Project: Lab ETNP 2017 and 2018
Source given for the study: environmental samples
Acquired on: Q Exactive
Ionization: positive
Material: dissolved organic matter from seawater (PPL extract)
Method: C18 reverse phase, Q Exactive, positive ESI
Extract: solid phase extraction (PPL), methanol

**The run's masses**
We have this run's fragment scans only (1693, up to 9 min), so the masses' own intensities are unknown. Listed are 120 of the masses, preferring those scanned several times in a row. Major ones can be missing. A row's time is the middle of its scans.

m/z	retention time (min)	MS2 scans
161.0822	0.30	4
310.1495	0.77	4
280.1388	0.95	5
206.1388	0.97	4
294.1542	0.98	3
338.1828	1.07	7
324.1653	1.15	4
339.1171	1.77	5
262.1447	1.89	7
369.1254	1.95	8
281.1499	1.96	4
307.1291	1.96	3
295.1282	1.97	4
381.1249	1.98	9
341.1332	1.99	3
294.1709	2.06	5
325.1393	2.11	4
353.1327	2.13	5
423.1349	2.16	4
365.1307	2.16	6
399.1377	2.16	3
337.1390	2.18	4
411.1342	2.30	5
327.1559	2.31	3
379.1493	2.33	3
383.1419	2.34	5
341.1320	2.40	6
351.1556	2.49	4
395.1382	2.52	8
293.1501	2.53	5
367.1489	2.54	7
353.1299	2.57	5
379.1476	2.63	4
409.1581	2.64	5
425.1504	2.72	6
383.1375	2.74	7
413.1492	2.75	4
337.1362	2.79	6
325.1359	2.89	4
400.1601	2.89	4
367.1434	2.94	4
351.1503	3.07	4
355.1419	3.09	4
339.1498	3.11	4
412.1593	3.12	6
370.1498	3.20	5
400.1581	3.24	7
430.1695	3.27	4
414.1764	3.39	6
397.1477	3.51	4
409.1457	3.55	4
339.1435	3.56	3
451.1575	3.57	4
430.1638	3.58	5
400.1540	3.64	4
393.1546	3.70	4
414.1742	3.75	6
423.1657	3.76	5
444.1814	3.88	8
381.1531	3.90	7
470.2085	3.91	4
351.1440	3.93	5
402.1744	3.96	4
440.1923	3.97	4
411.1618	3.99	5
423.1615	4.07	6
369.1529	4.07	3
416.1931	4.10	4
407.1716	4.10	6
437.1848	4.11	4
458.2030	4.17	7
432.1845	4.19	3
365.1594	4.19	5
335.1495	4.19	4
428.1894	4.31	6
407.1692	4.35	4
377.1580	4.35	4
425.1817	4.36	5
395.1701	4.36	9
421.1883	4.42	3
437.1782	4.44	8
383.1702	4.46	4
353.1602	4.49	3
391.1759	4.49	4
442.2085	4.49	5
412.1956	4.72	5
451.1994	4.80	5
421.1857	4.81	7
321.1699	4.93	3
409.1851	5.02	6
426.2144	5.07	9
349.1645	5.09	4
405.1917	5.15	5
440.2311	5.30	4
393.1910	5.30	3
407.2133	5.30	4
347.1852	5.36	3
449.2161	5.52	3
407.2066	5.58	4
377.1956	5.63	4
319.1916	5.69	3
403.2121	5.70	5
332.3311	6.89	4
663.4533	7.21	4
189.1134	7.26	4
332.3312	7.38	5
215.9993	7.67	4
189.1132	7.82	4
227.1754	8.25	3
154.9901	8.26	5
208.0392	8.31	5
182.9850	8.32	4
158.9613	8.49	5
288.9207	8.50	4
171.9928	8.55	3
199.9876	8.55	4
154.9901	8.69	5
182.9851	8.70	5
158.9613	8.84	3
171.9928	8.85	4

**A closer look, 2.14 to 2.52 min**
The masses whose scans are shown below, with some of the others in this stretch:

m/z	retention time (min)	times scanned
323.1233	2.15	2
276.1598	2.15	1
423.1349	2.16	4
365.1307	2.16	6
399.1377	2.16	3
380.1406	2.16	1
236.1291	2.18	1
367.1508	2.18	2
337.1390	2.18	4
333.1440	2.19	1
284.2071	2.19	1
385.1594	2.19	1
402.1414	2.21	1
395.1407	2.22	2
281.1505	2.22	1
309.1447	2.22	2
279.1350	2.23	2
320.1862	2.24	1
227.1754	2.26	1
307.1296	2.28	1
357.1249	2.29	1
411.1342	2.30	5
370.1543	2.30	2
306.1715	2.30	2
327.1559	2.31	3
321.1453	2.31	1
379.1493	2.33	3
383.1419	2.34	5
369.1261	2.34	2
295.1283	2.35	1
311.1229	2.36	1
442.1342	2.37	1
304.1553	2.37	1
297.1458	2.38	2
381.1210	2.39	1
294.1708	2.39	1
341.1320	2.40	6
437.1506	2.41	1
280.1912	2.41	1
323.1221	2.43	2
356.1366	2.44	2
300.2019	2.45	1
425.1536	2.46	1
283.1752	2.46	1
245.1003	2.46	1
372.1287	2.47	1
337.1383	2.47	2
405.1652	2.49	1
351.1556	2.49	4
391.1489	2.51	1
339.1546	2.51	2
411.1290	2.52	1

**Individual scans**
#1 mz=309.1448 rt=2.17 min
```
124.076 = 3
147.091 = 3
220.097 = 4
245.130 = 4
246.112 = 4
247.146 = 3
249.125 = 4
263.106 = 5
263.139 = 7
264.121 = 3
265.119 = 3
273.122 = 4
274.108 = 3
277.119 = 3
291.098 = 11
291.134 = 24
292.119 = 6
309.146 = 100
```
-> Ion formula C15H21N2O5+; adduct and structure open. (p = 0.99)

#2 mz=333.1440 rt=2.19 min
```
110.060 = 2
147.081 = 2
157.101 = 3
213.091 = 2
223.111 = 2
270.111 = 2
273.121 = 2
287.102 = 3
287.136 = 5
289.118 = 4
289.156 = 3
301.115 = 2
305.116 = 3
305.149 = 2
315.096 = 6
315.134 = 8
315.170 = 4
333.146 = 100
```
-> Assigned product ions: 315.134 C17H19N2O4+, 289.118 C15H17N2O4+. Tentative composition C17H21N2O5+. (p = 0.57)

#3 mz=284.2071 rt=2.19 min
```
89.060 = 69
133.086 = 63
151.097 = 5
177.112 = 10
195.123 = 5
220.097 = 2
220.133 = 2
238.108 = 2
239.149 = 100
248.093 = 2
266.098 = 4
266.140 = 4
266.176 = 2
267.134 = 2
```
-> [M+NH4]+ of C12H26O6; best candidate, uncertain: 3,6,9,12,15-Pentaoxaheptadecan-1-ol, CCOCCOCCOCCOCCOCCO. (p = 0.53). Likely class: Organooxygen compounds.
Structure candidates for C12H26O6 [M+NH4]+, most likely first: 3,6,9,12,15-Pentaoxaheptadecan-1-ol, CCOCCOCCOCCOCCOCCO, p=0.53; none of these, p=0.47

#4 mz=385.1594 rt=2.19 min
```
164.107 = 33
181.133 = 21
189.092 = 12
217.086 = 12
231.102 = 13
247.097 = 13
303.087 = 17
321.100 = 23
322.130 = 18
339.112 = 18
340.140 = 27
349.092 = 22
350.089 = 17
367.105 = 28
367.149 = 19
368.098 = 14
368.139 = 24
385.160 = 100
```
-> Tentative composition C17H25N2O8+. This ion alone may not settle the call. (p = 0.62)

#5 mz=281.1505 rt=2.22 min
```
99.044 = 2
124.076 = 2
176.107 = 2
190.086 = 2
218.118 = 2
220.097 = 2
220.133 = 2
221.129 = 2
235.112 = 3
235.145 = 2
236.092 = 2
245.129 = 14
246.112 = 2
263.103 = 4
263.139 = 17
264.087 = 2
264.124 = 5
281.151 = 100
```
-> Tentative composition C14H21N2O4+. A better scan would help confirm this. (p = 0.86)

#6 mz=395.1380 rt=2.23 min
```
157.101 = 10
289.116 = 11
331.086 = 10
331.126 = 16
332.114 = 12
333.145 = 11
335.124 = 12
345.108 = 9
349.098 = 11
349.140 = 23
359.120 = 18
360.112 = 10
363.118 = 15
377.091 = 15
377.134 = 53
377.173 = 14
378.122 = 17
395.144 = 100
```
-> Neutral losses: C2H6O to 349.098. Low-mass fragments fit 157.101 C12H13+.

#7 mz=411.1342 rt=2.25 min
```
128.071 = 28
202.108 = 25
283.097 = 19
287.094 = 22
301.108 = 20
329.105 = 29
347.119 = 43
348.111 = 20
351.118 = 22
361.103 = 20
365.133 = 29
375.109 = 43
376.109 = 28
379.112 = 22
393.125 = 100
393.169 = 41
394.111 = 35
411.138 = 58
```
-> Tentative composition C25H19N2O4+. (p = 0.54).
Structure candidates for C25H18N2O4 [M+H]+, most likely first: O=C(O)c1[nH]c2ccccc2c1C(c1ccccc1)c1c(C(=O)O)[nH]c2ccccc12, p=0.10; none of these, p=0.90

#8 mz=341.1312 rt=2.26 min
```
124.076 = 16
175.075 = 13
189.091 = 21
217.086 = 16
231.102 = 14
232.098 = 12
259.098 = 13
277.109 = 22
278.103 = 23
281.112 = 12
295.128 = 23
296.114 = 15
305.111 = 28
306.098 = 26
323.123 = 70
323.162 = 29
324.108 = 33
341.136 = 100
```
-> Neutral losses: 2 H2O to 305.111. Low-mass fragments fit 124.076 C7H10NO+.

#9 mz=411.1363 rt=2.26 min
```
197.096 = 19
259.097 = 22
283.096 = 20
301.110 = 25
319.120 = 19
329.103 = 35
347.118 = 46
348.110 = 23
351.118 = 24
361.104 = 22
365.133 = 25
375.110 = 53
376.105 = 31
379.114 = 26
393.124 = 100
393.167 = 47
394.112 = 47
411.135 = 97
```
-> Assigned product ions: 393.124 C19H19F2N2O5+, 365.133 C18H19F2N2O4+, 329.103 C18H17O6+, 283.096 C17H15O4+. Tentative composition C19H21F2N2O6+. (p = 0.65)

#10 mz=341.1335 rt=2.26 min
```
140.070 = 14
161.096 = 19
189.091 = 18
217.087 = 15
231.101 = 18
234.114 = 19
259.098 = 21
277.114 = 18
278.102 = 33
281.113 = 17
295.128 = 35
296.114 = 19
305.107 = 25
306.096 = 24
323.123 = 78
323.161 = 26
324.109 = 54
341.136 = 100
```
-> Peaks explained: 324.109 C15H18NO7+, 323.123 C15H19N2O6+. Ion formula C15H21N2O7+; adduct and structure open. (p = 0.95)

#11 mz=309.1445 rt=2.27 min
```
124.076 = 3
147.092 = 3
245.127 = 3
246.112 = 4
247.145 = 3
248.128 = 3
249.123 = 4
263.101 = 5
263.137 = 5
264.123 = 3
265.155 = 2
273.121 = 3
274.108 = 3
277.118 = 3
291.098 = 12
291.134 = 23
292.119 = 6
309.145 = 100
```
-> Fragments: 292.119 C15H18NO5+, 291.134 C15H19N2O4+. Ion formula C15H21N2O5+; adduct and structure open. (p = 1.00)

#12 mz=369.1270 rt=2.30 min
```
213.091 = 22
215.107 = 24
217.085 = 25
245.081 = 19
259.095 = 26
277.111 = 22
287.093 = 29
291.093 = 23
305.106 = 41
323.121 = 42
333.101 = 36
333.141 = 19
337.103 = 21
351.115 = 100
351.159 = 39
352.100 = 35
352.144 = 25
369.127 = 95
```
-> Formula C20H20N2O3S ([M+H]+), rings plus double bonds: 12. No structure assigned.

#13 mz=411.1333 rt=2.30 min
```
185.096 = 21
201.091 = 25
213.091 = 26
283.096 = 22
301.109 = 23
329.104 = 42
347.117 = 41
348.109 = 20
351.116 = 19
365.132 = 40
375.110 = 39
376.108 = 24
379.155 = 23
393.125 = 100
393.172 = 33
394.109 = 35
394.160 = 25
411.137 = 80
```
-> Tentative composition C19H21F2N2O6+. (p = 0.65)

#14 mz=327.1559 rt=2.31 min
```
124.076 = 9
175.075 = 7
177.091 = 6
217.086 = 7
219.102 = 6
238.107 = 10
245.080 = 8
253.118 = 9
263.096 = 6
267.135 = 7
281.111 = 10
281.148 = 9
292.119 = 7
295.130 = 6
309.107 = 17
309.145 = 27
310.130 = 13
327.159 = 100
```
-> Reads as calcium adduct ion (CaC12H28N2O4Na+). (p = 0.57)

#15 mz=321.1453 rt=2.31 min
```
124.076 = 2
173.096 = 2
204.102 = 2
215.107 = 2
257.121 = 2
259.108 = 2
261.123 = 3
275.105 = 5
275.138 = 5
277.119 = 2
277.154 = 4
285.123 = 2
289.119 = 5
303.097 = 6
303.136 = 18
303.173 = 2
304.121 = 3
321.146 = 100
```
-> Assigned product ions: 303.136 C16H19N2O4+, 289.119 C15H17N2O4+, 285.123 C16H17N2O3+, 277.154 C15H21N2O3+, 275.138 C15H19N2O3+, 261.123 C14H17N2O3+. Tentative composition C16H21N2O5+. (p = 0.59).
Structure candidates for C16H20N2O5 [M+H]+, most likely first: COCCNC(=O)c1onc(-c2ccc(OC)cc2)c1C(C)O, p=0.18; COCCNC(=O)c1c(-c2ccc(OC)cc2)noc1C(C)O, p=0.04; none of these, p=0.78

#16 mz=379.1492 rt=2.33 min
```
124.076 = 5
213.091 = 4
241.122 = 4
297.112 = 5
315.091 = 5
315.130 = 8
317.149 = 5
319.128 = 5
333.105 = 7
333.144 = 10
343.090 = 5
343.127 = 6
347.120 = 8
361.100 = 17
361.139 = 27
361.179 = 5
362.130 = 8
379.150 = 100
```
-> Tentative composition C18H23N2O7+. A better scan would help confirm this. (p = 0.89)

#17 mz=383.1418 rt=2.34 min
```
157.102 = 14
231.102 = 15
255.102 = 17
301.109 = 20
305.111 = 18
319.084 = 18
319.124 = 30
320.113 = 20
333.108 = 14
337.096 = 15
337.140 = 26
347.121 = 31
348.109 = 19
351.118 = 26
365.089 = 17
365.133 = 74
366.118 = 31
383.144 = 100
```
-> Reads as calcium adduct ion (CaC12H29N3O6S+). A better scan would help confirm this. (p = 0.60)

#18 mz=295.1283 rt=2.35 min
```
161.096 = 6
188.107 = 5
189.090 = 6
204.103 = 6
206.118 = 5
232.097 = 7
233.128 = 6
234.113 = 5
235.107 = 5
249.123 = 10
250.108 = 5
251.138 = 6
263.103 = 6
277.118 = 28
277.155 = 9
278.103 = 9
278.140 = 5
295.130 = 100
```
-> Fragments: 277.118 C14H17N2O4+, 249.123 C13H17N2O3+. Ion formula C14H19N2O5+; adduct and structure open. (p = 1.00)

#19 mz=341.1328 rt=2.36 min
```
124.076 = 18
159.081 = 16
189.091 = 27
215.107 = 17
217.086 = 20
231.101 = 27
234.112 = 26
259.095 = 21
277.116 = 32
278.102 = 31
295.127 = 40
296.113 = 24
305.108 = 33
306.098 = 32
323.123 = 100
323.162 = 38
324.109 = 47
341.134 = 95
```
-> Assigned ions: 324.109 C15H18NO7+, 323.123 C15H19N2O6+. Ion formula C15H21N2O7+; adduct and structure open. (p = 0.95)

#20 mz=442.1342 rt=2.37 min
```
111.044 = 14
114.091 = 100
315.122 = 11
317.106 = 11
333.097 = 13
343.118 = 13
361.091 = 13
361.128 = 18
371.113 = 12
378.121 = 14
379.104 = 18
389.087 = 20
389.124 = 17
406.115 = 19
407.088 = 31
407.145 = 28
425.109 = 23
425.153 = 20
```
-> Neutral losses: NH3 to 425.109, 2 H2O to 406.115. Low-mass fragments fit 114.091 C6H12NO+.

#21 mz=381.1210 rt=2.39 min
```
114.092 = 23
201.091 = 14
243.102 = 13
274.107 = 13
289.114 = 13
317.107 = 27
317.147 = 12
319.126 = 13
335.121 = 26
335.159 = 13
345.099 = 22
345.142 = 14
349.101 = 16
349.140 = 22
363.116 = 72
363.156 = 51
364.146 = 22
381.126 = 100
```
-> Neutral losses: 2 H2O to 345.099. Low-mass fragments fit 114.092 C6H12NO+.

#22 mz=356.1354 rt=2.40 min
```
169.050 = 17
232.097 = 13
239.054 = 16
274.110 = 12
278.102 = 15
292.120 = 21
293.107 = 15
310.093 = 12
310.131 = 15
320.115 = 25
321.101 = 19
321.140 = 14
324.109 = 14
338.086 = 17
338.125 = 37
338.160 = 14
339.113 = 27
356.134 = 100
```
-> Assigned ions: 320.115 C16H18NO6+, 239.054 C11H11O6+, 169.050 C8H9O4+. Tentative composition C16H22NO8+. (p = 0.77)

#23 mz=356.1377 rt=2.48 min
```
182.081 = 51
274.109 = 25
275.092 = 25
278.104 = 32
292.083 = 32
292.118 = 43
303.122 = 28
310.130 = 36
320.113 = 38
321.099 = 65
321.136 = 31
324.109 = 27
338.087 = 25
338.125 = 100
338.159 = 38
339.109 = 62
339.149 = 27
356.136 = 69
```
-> Tentative formulas, best first: C20H19N3NaO2+ 0.09.

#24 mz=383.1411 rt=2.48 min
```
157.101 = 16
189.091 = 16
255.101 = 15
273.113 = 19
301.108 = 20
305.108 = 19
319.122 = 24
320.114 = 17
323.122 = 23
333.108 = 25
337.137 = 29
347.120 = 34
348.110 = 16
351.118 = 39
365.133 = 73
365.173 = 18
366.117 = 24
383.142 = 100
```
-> Reads as calcium adduct ion (CaC12H29N3O6S+). (p = 0.73)

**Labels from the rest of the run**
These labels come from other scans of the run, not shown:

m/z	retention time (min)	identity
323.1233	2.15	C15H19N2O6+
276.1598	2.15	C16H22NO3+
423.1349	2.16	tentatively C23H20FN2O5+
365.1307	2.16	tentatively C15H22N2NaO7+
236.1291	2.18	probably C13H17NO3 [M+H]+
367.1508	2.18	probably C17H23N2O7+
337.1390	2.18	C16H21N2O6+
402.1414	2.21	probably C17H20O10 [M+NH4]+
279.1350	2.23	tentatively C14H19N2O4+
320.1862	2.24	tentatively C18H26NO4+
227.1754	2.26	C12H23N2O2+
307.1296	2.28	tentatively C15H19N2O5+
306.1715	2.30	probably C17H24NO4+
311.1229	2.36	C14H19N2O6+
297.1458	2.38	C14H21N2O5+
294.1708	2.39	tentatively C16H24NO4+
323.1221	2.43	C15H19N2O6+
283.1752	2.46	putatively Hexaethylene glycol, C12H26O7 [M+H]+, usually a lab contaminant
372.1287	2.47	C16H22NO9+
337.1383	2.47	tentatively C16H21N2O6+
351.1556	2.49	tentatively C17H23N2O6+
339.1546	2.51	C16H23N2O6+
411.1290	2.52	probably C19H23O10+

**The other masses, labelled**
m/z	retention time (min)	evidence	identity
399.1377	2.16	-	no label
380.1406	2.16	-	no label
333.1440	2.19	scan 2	tentatively C17H21N2O5+
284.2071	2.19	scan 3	tentatively 3,6,9,12,15-Pentaoxaheptadecan-1-ol, C12H26O6 [M+NH4]+, usually a lab contaminant
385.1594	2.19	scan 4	tentatively C17H25N2O8+
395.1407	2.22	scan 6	no label
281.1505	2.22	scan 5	tentatively C14H21N2O4+
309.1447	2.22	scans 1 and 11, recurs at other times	C15H21N2O5+ (perhaps background, or a peak's tail)
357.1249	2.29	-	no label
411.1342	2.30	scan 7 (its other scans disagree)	tentatively C25H19N2O4+
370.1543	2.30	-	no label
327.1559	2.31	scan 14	probably a calcium adduct ion
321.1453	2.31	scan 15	tentatively C16H21N2O5+
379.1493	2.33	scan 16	tentatively C18H23N2O7+
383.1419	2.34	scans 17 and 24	probably a calcium adduct ion
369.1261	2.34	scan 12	probably C20H20N2O3S [M+H]+
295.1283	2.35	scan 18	C14H19N2O5+
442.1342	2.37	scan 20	no label
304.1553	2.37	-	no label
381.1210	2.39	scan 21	no label
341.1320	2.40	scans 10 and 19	C15H21N2O7+
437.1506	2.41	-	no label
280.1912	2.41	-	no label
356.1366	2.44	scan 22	tentatively C16H22NO8+
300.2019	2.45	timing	probably [M+NH4]+ of the molecule that gives 283.1752 (putatively Hexaethylene glycol), usually a lab contaminant
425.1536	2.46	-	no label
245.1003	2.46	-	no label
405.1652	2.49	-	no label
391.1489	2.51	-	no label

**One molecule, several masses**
- At 2.46 min, 2 masses probably come from one molecule, putatively Hexaethylene glycol (C12H26O7), usually a lab contaminant: 283.1752 [M+H]+ and 300.2019 [M+NH4]+.